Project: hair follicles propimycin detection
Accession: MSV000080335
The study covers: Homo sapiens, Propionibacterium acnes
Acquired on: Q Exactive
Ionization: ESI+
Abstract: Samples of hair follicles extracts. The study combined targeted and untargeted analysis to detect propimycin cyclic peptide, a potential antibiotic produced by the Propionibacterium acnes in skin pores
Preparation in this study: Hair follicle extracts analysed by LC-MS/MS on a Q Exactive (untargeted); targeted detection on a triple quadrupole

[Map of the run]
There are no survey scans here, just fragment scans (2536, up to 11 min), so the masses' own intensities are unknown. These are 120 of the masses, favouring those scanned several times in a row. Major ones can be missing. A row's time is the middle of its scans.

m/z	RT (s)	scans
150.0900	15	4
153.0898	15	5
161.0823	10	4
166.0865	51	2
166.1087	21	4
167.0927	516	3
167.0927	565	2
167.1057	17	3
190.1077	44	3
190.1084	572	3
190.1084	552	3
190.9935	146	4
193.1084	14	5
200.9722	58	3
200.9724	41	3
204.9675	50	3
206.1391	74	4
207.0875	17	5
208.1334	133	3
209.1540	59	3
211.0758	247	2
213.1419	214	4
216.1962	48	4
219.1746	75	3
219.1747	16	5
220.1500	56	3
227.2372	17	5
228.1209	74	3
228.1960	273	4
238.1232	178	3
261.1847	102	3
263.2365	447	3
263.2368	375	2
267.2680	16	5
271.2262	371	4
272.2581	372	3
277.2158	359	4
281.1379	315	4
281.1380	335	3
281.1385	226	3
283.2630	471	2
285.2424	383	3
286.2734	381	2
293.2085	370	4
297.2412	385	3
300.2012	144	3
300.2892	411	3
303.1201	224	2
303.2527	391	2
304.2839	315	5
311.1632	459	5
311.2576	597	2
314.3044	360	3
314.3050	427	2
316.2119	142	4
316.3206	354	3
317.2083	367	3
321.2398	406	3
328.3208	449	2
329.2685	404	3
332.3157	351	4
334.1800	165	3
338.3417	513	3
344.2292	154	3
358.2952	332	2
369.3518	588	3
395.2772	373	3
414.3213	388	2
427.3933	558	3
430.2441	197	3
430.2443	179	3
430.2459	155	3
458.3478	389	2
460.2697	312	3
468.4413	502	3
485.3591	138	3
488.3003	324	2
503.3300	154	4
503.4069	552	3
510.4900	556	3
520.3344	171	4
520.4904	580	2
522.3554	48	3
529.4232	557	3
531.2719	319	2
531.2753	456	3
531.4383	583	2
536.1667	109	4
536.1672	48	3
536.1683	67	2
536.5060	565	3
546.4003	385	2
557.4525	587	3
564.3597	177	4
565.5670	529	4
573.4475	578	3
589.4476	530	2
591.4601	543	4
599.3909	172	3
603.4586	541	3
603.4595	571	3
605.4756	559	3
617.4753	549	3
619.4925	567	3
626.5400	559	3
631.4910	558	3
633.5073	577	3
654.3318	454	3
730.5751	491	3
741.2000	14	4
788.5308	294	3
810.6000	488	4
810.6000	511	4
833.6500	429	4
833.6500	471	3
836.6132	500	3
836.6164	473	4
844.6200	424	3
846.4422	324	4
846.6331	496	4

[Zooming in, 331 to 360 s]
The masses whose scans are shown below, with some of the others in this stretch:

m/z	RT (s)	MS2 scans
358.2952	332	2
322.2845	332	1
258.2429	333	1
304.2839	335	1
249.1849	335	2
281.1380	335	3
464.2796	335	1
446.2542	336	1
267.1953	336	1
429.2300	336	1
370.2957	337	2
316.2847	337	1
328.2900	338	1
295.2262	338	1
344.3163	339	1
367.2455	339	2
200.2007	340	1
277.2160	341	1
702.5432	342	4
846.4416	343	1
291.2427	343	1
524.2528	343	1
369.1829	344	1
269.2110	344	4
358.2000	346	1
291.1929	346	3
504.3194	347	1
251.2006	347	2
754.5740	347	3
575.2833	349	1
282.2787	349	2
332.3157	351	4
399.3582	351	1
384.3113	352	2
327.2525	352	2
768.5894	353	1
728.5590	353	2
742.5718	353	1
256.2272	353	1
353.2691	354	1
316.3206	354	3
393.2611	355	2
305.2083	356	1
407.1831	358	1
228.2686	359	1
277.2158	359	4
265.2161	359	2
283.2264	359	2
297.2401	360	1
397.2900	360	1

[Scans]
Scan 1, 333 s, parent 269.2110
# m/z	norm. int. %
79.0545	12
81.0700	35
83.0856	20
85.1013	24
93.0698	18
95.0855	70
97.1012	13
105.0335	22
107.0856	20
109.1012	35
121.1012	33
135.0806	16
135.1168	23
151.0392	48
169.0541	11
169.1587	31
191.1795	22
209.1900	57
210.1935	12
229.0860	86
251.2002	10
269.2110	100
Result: Ion formula probably C16H29O3+.
Fragment ions:
  79.0545 C6H7+ loss of C10H22O3
  81.0700 C6H9+ loss of C10H20O3
  83.0856 C6H11+ loss of C10H18O3
  85.1013 C6H13+ loss of C10H16O3
  93.0698 C7H9+ loss of C9H20O3
  95.0855 C7H11+ loss of C9H18O3
  97.1012 C7H13+ loss of C9H16O3
  105.0335 C7H5O+
  107.0856 C8H11+ loss of C8H18O3
  109.1012 C8H13+ loss of C8H16O3
  135.0806 C9H11O+
  135.1168 C10H15+ loss of C6H14O3
  169.1587 C11H21O+ loss of C5H8O2
  191.1795 C14H23+ loss of C2H6O3
  209.1900 C14H25O+ loss of C2H4O2
  251.2002 C16H27O2+ loss of H2O
  269.2110 C16H29O3+ precursor

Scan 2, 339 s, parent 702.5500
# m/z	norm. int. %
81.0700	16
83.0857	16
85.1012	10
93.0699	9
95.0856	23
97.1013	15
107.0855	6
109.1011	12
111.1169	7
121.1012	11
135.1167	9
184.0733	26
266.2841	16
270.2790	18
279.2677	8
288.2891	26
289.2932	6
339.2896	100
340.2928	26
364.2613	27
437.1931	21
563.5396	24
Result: Candidate ion formulas, none certain: C39H76NO9+ 0.51. Top candidate: [M+H]+ of C39H75NO9. If C39H76NO9+: fragments: 563.5396 C37H71O3+, 339.2896 C21H39O3+, 288.2891 C17H38NO2+, 279.2677 C19H35O+, 270.2790 C17H36NO+, 266.2841 C18H36N+, 135.1167 C10H15+, 111.1169 C8H15+, 109.1011 C8H13+, 107.0855 C8H11+, 97.1013 C7H13+, 95.0856 C7H11+, 93.0699 C7H9+, 85.1012 C6H13+, 83.0857 C6H11+, 81.0700 C6H9+. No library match.

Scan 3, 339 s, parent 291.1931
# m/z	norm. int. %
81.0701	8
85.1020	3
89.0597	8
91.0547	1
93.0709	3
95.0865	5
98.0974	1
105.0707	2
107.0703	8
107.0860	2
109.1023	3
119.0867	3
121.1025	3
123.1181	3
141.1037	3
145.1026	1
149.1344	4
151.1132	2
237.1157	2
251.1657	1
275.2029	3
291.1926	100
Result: Ion formula probably C16H28NaO3+. This ion alone may not settle the call.
Fragment ions:
  81.0701 C6H9+
  85.1020 C6H13+
  91.0547 C7H7+
  93.0709 C7H9+ loss of C9H19NaO3
  95.0865 C7H11+ loss of C9H17NaO3
  105.0707 C8H9+
  107.0703 C4H11O3+ loss of C12H17Na
  107.0860 C8H11+ loss of C8H17NaO3
  291.1926 C16H28NaO3+ precursor

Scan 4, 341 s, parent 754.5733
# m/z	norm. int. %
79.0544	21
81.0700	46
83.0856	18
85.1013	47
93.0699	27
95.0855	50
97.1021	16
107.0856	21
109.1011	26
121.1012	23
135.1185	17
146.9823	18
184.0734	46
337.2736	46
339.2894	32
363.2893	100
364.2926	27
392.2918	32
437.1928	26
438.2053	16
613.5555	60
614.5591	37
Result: Ion formula probably C43H81NO7P+. Class: Glycerophospholipids.
Fragment ions:
  79.0544 C6H7+
  81.0700 C6H9+
  83.0856 C6H11+
  85.1013 C6H13+
  93.0699 C7H9+
  95.0855 C7H11+
  97.1021 C7H13+
  107.0856 C8H11+
  109.1011 C8H13+
  184.0734 C5H15NO4P+
  337.2736 C21H37O3+
  339.2894 C21H39O3+
  363.2893 C23H39O3+
  392.2918 C20H43NO4P+
  613.5555 C41H73O3+ loss of C2H8NO4P

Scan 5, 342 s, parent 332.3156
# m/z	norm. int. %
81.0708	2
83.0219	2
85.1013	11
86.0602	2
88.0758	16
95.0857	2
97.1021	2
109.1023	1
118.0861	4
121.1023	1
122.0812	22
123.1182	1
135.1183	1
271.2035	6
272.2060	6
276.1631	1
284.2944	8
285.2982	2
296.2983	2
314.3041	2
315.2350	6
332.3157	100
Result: Likely formula C19H41NO3 ([M+H]+, ion C19H42NO3+).
Fragment ions:
  81.0708 C6H9+
  85.1013 C6H13+
  86.0602 C4H8NO+
  88.0758 C4H10NO+
  95.0857 C7H11+
  97.1021 C7H13+
  118.0861 C5H12NO2+
  122.0812 C4H12NO3+
  284.2944 C18H38NO+ loss of CH4O2
  314.3041 C19H40NO2+ loss of H2O
  332.3157 C19H42NO3+ precursor
Structure candidates for C19H41NO3 [M+H]+, most likely first:
  CCCCCCCCCCCCCCC[N+]([O-])(CCO)CCO (in silico): 0.19
  none of these: 0.81

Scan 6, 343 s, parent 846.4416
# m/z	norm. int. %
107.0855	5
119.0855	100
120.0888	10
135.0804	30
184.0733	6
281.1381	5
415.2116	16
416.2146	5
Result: Ion formula probably C48H64NO12+. This ion alone may not settle the call.
Fragment ions:
  107.0855 C8H11+
  119.0855 C9H11+
  135.0804 C9H11O+
  281.1381 C15H21O5+
  415.2116 C24H31O6+

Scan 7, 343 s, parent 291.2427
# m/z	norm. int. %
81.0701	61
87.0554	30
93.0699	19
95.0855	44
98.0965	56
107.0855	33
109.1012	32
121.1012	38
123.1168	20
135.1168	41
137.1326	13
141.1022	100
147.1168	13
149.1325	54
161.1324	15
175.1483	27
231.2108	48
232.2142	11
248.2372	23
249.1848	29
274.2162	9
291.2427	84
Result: Ion formula probably C18H31N2O+.
Fragment ions:
  81.0701 C6H9+
  87.0554 C3H7N2O+
  93.0699 C7H9+ loss of C11H22N2O
  95.0855 C7H11+ loss of C11H20N2O
  98.0965 C6H12N+ loss of C12H19NO
  107.0855 C8H11+ loss of C10H20N2O
  109.1012 C8H13+ loss of C10H18N2O
  135.1168 C10H15+ loss of C8H16N2O
  137.1326 C10H17+ loss of C8H14N2O
  141.1022 C7H13N2O+ loss of C11H18
  147.1168 C11H15+ loss of C7H16N2O
  149.1325 C11H17+ loss of C7H14N2O
  161.1324 C12H17+ loss of C6H14N2O
  175.1483 C13H19+ loss of C5H12N2O
  231.2108 C17H27+ loss of CH4N2O
  248.2372 C17H30N+ loss of HNCO
  274.2162 C18H28NO+ loss of NH3
  291.2427 C18H31N2O+ precursor

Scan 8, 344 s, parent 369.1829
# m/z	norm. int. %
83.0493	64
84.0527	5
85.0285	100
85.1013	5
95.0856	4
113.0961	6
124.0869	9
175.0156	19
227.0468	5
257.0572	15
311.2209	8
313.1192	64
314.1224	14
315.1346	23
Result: Neutral losses: C4H8 to 313.1192. Small ions: 85.0285 C4H5O2+. Candidate ion formulas, none certain: C19H30O5P+ 0.33; C24H26NaO2+ 0.09. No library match.

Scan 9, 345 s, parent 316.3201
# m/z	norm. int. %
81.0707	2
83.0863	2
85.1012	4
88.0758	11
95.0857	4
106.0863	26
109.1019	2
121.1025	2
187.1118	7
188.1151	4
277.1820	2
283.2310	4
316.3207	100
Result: Ion formula probably C19H42NO2+.
Fragment ions:
  81.0707 C6H9+
  83.0863 C6H11+
  85.1012 C6H13+
  88.0758 C4H10NO+
  95.0857 C7H11+
  106.0863 C4H12NO2+
  109.1019 C8H13+
  316.3207 C19H42NO2+ precursor
Structure candidates, most likely first:
  FA 19:0, CCCCCCCCCCCCCCCCCCC(=O)O as [M+NH4]+: 0.26
  Methyl stearate, CCCCCCCCCCCCCCCCCC(=O)OC as [M+NH4]+: 0.09
  2-[2-hydroxyethyl(pentadecyl)amino]ethanol, CCCCCCCCCCCCCCCN(CCO)CCO as [M+H]+: 0.07
  none of these: 0.58

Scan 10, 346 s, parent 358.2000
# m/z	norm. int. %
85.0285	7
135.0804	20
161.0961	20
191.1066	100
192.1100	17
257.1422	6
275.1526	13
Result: [M+NH4]+ of C21H24O4, probably Bisphenol A diglycidyl ether, CC(C)(c1ccc(OCC2CO2)cc1)c1ccc(OCC2CO2)cc1.
Fragment ions:
  85.0285 C4H5O2+
  135.0804 C9H11O+
  161.0961 C11H13O+ loss of C10H15NO3
  191.1066 C12H15O2+ (*C(C)(C)c1ccc(OCC2CO2)cc1)
  275.1526 C16H21NO3+•
Structure candidates for C21H24O4 [M+NH4]+, most likely first:
  Bisphenol A diglycidyl ether, CC(C)(c1ccc(OCC2CO2)cc1)c1ccc(OCC2CO2)cc1: 0.87
  none of these: 0.13

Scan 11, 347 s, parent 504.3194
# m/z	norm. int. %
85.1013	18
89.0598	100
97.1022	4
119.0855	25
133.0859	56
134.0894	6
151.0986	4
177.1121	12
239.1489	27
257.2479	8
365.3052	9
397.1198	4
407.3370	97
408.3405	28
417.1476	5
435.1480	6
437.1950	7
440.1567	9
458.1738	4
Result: [M+NH4]+ of C22H46O9S; probably C12-alkyl-5-ethoxy-sulfate, CCCCCCCCCCCCOCCOCCOCCOCCOCCOS(=O)(=O)O or a near isomer.
Fragment ions:
  85.1013 C6H13+
  89.0598 C4H9O2+
  97.1022 C7H13+
  119.0855 C9H11+
  133.0859 C6H13O3+
  177.1121 C8H17O4+
  239.1489 C10H23O6+
  257.2479 C16H33O2+
  407.3370 C22H47O6+ loss of H3NO3S

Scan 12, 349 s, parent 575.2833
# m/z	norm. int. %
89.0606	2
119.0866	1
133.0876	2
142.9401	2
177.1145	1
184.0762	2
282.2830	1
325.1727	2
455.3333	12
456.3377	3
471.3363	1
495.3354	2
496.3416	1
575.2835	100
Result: Small ions: 119.0866 C9H11+, 89.0606 C4H9O2+. Possible markers: 89.0606 (polyethylene glycol unit). No confident formula. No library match.

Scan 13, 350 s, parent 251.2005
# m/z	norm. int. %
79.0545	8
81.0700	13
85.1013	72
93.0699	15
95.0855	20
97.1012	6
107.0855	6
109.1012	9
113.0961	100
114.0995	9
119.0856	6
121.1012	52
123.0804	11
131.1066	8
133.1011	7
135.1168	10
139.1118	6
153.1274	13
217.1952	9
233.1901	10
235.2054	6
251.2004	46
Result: The ion is C16H27O2+.
Fragment ions:
  79.0545 C6H7+ loss of C10H20O2
  81.0700 C6H9+ loss of C10H18O2
  85.1013 C6H13+ loss of C10H14O2
  93.0699 C7H9+ loss of C9H18O2
  95.0855 C7H11+ loss of C9H16O2
  97.1012 C7H13+ loss of C9H14O2
  107.0855 C8H11+ loss of C8H16O2
  109.1012 C8H13+ loss of C8H14O2
  113.0961 C7H13O+ loss of C9H14O
  119.0856 C9H11+ loss of C7H16O2
  123.0804 C8H11O+ loss of C8H16O
  131.1066 C7H15O2+ loss of C9H12
  133.1011 C10H13+ loss of C6H14O2
  135.1168 C10H15+ loss of C6H12O2
  139.1118 C9H15O+ loss of C7H12O
  153.1274 C10H17O+ loss of C6H10O
  233.1901 C16H25O+ loss of H2O
  251.2004 C16H27O2+ precursor

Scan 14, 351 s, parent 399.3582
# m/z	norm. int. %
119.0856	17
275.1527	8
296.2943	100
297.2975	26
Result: [M+H]+ of C23H46N2O3; probably pendecamaine, CCCCCCCCCCCCCCCC(=O)NCCC[N+](C)(C)CC(=O)[O-] or a near isomer.
Fragment ions:
  119.0856 C9H11+
  296.2943 C19H38NO+ loss of C4H9NO2

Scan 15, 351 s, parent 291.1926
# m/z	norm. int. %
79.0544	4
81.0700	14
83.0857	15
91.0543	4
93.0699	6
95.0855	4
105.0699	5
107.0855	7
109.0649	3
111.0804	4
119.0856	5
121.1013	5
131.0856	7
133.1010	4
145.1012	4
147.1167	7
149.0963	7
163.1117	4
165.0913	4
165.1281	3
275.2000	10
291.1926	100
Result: The ion is C16H28NaO3+. This ion alone may not settle the call.
Fragment ions:
  79.0544 C6H7+
  81.0700 C6H9+
  83.0857 C6H11+
  91.0543 C7H7+
  93.0699 C7H9+ loss of C9H19NaO3
  95.0855 C7H11+ loss of C9H17NaO3
  105.0699 C8H9+
  107.0855 C8H11+ loss of C8H17NaO3
  109.0649 C7H9O+ loss of C9H19NaO2
  111.0804 C7H11O+ loss of C9H17NaO2
  119.0856 C9H11+
  131.0856 C10H11+
  133.1010 C10H13+
  145.1012 C11H13+
  147.1167 C11H15+
  149.0963 C10H13O+
  163.1117 C11H15O+
  165.0913 C10H13O2+
  165.1281 C11H17O+ loss of C5H11NaO2
  291.1926 C16H28NaO3+ precursor

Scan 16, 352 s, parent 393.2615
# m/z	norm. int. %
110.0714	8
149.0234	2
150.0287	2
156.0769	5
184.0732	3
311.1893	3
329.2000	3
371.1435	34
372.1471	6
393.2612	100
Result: Ion formula probably C21H38NaO5+. This ion alone may not settle the call.

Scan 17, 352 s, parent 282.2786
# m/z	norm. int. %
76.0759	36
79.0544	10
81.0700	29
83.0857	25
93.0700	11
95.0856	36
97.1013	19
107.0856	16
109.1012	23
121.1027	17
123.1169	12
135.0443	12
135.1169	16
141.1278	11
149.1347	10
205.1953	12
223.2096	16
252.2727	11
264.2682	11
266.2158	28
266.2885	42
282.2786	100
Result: The ion is C18H36NO+.
Fragment ions:
  76.0759 C3H10NO+
  79.0544 C6H7+
  81.0700 C6H9+
  83.0857 C6H11+ loss of C12H25NO
  93.0700 C7H9+
  95.0856 C7H11+ loss of C11H25NO
  97.1013 C7H13+ loss of C11H23NO
  107.0856 C8H11+
  109.1012 C8H13+ loss of C10H23NO
  135.1169 C10H15+
  141.1278 C9H17O+ loss of C9H19N
  205.1953 C15H25+
  264.2682 C18H34N+ loss of H2O
  282.2786 C18H36NO+ precursor
Structure candidates for C18H37NO2 [M+H-H2O]+, most likely first:
  N-(2-hydroxypropyl)pentadecanamide, CCCCCCCCCCCCCCC(=O)NCC(C)O: 0.07
  none of these: 0.93

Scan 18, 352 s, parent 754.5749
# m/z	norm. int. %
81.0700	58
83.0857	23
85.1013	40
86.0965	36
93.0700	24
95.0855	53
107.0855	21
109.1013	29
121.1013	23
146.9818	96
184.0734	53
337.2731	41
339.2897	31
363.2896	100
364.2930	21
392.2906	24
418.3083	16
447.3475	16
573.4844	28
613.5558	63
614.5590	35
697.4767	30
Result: Ion formula probably C43H81NO7P+.
Fragment ions:
  81.0700 C6H9+
  83.0857 C6H11+
  85.1013 C6H13+
  86.0965 C5H12N+
  93.0700 C7H9+
  95.0855 C7H11+
  107.0855 C8H11+
  109.1013 C8H13+
  184.0734 C5H15NO4P+
  337.2731 C21H37O3+
  339.2897 C21H39O3+
  363.2896 C23H39O3+
  392.2906 C20H43NO4P+
  418.3083 C22H45NO4P+
  447.3475 C28H47O4+
  573.4844 C37H65O4+ loss of C6H16NO3P
  613.5558 C41H73O3+ loss of C2H8NO4P

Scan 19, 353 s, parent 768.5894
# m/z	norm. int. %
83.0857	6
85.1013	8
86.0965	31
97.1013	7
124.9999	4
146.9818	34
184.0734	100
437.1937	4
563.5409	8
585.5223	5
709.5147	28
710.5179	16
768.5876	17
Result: Neutral losses: C3H9N to 709.5147. Small ions: 97.1013 C7H13+, 86.0965 C5H12N+, 85.1013 C6H13+, 83.0857 C6H11+. No confident formula. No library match.

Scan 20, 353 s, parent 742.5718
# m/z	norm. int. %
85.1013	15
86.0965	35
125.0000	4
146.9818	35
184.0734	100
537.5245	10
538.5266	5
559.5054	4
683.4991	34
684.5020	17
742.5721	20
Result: Likely the lipid PC O-34:3 (C42H80NO7P, [M+H]+).
Fragment ions:
  85.1013 C6H13+
  86.0965 C5H12N+
  125.0000 C2H6O4P+
  184.0734 C5H15NO4P+
  537.5245 C35H69O3+
  559.5054 C37H67O3+ loss of C5H14NO4P
  683.4991 C39H72O7P+ loss of C3H9N
  742.5721 C42H81NO7P+ precursor

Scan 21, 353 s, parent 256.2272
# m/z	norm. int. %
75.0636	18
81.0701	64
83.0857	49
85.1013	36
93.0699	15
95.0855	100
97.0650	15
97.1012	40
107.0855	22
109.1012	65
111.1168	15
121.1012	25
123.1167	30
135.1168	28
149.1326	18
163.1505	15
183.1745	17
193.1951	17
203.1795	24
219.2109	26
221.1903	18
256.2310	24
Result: The ion is C15H30NO2+.
Fragment ions:
  81.0701 C6H9+ loss of C9H21NO2
  83.0857 C6H11+ loss of C9H19NO2
  85.1013 C6H13+ loss of C9H17NO2
  93.0699 C7H9+
  95.0855 C7H11+ loss of C8H19NO2
  97.0650 C6H9O+ loss of C9H21NO
  97.1012 C7H13+ loss of C8H17NO2
  107.0855 C8H11+
  109.1012 C8H13+ loss of C7H17NO2
  111.1168 C8H15+ loss of C7H15NO2
  135.1168 C10H15+
  183.1745 C12H23O+ loss of C3H7NO
  193.1951 C14H25+ loss of CH5NO2
  203.1795 C15H23+ loss of 2 H2O + NH3
  221.1903 C15H25O+ loss of H2O + NH3

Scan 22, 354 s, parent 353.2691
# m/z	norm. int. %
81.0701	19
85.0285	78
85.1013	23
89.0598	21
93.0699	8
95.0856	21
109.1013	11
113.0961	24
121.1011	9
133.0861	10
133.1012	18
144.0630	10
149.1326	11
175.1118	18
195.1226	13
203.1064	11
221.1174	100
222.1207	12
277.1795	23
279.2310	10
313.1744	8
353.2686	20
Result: The ion is C21H37O4+. This scan alone may not settle the call.
Fragment ions:
  81.0701 C6H9+
  85.0285 C4H5O2+
  85.1013 C6H13+
  93.0699 C7H9+
  95.0856 C7H11+
  109.1013 C8H13+
  113.0961 C7H13O+
  133.1012 C10H13+
  149.1326 C11H17+
  175.1118 C12H15O+
  279.2310 C18H31O2+ loss of C3H6O2
  353.2686 C21H37O4+ precursor

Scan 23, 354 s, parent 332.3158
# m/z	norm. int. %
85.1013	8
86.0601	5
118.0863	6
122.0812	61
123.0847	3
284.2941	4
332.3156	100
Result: Likely formula C19H41NO3 ([M+H]+, ion C19H42NO3+).
Fragment ions:
  85.1013 C6H13+
  86.0601 C4H8NO+
  118.0863 C5H12NO2+
  122.0812 C4H12NO3+
  284.2941 C18H38NO+ loss of CH4O2
  332.3156 C19H42NO3+ precursor
Structure candidates for C19H41NO3 [M+H]+, most likely first:
  CCCCCCCCCCCCCCC[N+]([O-])(CCO)CCO (in silico): 0.19
  none of these: 0.81

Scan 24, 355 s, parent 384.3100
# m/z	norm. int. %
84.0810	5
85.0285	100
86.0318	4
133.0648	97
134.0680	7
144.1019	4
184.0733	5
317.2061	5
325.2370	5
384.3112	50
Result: acylcarnitine; CAR 15:1; C22H41NO4; [M+H]+. The chain is known only by its carbons and double bonds.
Fragment ions:
  84.0810 C5H10N+
  85.0285 C4H5O2+
  133.0648 C9H9O+
  144.1019 C7H14NO2+
  325.2370 C19H33O4+ loss of C3H9N
  384.3112 C22H42NO4+ precursor

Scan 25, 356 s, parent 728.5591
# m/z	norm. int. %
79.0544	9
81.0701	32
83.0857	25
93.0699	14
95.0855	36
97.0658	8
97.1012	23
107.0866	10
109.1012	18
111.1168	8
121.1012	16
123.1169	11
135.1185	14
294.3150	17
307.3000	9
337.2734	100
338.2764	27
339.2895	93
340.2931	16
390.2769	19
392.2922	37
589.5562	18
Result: Likely formula C41H78NO7P ([M+H]+, ion C41H79NO7P+). Class: Glycerophospholipids.
Fragment ions:
  79.0544 C6H7+
  81.0701 C6H9+
  83.0857 C6H11+
  93.0699 C7H9+
  95.0855 C7H11+
  97.0658 C6H9O+
  97.1012 C7H13+
  107.0866 C8H11+
  109.1012 C8H13+
  111.1168 C8H15+
  294.3150 C20H40N+
  307.3000 C21H39O+
  337.2734 C21H37O3+
  339.2895 C21H39O3+
  589.5562 C39H73O3+ loss of C2H6NO4P

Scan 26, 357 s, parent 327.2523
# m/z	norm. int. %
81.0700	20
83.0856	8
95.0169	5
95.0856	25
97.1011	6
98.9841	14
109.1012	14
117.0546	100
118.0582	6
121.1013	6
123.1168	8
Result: The ion is C19H35O4+.
Fragment ions:
  81.0700 C6H9+
  83.0856 C6H11+
  95.0856 C7H11+
  97.1011 C7H13+
  109.1012 C8H13+
  117.0546 C5H9O3+

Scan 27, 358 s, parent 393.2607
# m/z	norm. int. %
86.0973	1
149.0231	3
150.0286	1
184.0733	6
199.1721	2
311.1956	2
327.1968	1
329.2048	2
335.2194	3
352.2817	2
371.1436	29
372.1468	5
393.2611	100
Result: Ion formula probably C21H38NaO5+. This ion alone may not settle the call.

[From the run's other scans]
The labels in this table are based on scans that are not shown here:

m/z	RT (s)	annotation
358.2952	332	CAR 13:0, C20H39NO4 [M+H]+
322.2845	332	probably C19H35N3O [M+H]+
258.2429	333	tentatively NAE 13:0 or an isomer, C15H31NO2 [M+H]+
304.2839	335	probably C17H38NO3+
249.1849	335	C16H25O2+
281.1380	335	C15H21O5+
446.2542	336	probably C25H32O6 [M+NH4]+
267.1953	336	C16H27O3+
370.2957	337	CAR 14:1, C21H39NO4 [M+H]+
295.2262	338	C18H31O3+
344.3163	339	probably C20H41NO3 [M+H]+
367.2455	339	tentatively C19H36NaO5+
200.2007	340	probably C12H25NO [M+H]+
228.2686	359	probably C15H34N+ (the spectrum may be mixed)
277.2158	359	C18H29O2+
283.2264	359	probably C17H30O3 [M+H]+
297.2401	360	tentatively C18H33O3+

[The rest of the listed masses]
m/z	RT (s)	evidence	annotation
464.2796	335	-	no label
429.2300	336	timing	probably [M+H]+ of the molecule that gives 446.2542 (C25H32O6)
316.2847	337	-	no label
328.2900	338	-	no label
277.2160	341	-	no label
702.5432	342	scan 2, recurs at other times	no label (perhaps background, or a peak's tail)
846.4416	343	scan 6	tentatively C48H64NO12+
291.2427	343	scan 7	tentatively C18H31N2O+
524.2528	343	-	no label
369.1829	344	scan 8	no label
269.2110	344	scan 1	tentatively C16H29O3+
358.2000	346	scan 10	likely Bisphenol A diglycidyl ether, C21H24O4 [M+NH4]+, usually a lab contaminant
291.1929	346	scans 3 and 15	tentatively C16H28NaO3+
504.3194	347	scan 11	likely C12-alkyl-5-ethoxy-sulfate or an isomer, C22H46O9S [M+NH4]+, usually a lab contaminant
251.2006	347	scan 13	C16H27O2+
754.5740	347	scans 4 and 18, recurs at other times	tentatively C43H81NO7P+ (perhaps background, or a peak's tail)
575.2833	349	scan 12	no label
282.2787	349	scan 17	C18H36NO+
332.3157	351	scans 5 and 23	probably C19H41NO3 [M+H]+
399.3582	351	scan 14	likely pendecamaine or an isomer, C23H46N2O3 [M+H]+, usually a lab contaminant
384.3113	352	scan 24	CAR 15:1, C22H41NO4 [M+H]+
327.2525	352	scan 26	C19H35O4+
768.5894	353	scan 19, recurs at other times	no label (perhaps background, or a peak's tail)
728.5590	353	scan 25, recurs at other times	probably C41H78NO7P [M+H]+ (perhaps background, or a peak's tail)
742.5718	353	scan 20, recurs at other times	likely PC O-34:3, C42H80NO7P [M+H]+ (perhaps background, or a peak's tail)
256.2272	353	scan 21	C15H30NO2+
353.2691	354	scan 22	probably C21H37O4+
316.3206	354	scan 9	tentatively C19H42NO2+
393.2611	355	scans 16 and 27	tentatively C21H38NaO5+
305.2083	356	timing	probably [M+Na]+ of the molecule that gives 283.2264 (C17H30O3)
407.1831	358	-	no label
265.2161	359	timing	probably [M+H-H2O]+ of the molecule that gives 283.2264 (C17H30O3)
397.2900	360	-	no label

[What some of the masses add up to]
- At 336 s, 2 masses probably come from one molecule, C25H32O6: 446.2542 [M+NH4]+ and 429.2300 [M+H]+.
- At 359 s, 3 masses probably come from one molecule, C17H30O3: 283.2264 [M+H]+, 305.2083 [M+Na]+ and 265.2161 [M+H-H2O]+.